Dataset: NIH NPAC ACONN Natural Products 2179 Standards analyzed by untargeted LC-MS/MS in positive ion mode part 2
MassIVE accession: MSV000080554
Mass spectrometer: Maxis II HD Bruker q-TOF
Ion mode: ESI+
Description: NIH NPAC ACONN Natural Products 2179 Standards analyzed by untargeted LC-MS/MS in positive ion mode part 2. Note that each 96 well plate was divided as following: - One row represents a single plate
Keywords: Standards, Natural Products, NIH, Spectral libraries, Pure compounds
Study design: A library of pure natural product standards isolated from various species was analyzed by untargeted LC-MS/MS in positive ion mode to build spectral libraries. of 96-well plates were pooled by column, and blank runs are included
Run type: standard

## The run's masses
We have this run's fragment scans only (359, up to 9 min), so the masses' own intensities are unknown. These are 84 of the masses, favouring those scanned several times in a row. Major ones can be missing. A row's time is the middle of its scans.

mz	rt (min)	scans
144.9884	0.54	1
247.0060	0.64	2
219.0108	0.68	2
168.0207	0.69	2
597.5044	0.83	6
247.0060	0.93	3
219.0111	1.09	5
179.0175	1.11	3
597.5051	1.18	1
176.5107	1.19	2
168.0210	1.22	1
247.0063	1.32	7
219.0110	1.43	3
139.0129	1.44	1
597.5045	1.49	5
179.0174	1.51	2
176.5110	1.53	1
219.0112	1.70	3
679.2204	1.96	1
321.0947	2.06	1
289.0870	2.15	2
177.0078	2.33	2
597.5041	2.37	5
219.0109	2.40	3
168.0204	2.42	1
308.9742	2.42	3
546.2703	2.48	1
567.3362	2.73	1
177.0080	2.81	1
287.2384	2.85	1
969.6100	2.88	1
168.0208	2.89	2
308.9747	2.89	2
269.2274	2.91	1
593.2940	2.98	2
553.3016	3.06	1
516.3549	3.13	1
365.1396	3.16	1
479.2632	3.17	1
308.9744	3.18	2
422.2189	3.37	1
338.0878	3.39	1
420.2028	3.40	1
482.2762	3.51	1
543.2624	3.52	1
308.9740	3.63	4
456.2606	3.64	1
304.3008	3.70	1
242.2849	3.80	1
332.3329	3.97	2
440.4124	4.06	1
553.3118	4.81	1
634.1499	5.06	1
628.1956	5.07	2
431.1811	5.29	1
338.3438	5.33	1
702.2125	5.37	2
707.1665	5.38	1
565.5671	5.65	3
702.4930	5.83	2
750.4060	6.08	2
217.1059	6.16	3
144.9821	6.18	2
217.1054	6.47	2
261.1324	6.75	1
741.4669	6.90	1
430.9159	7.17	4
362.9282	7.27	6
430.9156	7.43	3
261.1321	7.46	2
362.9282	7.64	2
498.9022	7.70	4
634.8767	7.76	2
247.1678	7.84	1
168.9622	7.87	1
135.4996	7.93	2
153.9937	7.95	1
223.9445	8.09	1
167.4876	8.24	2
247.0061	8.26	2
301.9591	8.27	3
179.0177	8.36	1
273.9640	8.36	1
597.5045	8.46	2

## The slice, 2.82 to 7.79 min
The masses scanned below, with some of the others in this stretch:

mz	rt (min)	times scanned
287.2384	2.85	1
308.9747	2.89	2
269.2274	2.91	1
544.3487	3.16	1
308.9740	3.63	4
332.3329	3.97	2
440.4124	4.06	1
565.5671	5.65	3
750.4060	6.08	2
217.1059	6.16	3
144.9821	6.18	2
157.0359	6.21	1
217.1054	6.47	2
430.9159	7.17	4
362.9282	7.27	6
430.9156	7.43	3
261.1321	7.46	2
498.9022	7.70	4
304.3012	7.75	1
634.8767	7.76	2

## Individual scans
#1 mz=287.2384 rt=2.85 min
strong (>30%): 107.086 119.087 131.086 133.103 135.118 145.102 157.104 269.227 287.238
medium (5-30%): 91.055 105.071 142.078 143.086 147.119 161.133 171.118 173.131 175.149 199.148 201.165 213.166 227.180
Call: Composition C20H31O+; not identified further. Estimated probability 0.99.

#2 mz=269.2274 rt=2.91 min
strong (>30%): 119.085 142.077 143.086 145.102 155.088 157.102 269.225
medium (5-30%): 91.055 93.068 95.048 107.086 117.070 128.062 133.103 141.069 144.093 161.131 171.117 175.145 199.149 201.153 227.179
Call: Composition C20H29+; not identified further. Estimated probability 0.99.

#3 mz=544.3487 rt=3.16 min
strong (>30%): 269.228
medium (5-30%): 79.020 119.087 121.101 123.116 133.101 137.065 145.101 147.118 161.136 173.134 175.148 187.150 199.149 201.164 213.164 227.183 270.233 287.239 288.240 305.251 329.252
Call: Composition C28H50NO9+; not identified further. Estimated probability 0.98. Class: Prenol lipids.
Candidates for C28H46O9 [M+NH4]+, with the chance of each: CC(=O)OC(COC1OC(CO)C(O)C(O)C1O)C1(C)C=C2CCC3C(C)(C)C(O)CCC3(C)C2CC1, p=12% | something else, p=88%

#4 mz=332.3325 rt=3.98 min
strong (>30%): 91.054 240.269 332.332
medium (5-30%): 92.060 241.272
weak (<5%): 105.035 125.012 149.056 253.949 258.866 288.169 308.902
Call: Composition C23H42N+; not identified further. Estimated probability 1.00. Class: Benzene and substituted derivatives.

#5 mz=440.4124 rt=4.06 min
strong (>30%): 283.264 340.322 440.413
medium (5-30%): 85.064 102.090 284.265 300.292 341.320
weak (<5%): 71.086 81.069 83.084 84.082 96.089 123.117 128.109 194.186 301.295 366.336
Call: C27H54NO3+; most likely C27H53NO3 as [M+H]+. No structure assigned. Estimated probability 0.93.
Candidates for C27H53NO3 [M+H]+, with the chance of each: CCCCCCCCCCCCCCCC(=O)OCCN1C(C)(C)CC(O)CC1(C)C (in silico), p=20% | something else, p=80%

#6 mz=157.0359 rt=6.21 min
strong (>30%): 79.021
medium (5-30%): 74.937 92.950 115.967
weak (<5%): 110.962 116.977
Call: Composition C4H13O2S2+; not identified further. Estimated probability 0.99.

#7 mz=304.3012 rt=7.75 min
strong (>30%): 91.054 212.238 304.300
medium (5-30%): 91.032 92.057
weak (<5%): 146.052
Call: Benzododecinium, CCCCCCCCCCCC[N+](C)(C)Cc1ccccc1 or a close isomer (C21H38N, [M]+). Estimated probability 0.95. Class: Benzene and substituted derivatives.
Candidates for C21H38N [M]+, with the chance of each: Benzododecinium, CCCCCCCCCCCC[N+](C)(C)Cc1ccccc1, p=48% | something else, p=52%

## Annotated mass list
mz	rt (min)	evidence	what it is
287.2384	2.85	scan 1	C20H31O+
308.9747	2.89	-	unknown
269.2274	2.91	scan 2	C20H29+
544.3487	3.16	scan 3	C28H50NO9+
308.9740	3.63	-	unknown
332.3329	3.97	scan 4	C23H42N+
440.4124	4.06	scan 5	probably C27H53NO3 [M+H]+
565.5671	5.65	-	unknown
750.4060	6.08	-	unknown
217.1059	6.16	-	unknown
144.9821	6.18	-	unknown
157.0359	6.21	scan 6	C4H13O2S2+
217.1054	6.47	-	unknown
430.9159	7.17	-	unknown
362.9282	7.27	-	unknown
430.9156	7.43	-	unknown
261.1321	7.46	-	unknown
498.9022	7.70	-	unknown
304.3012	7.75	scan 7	Benzododecinium or an isomer, C21H38N [M]+, usually a lab contaminant
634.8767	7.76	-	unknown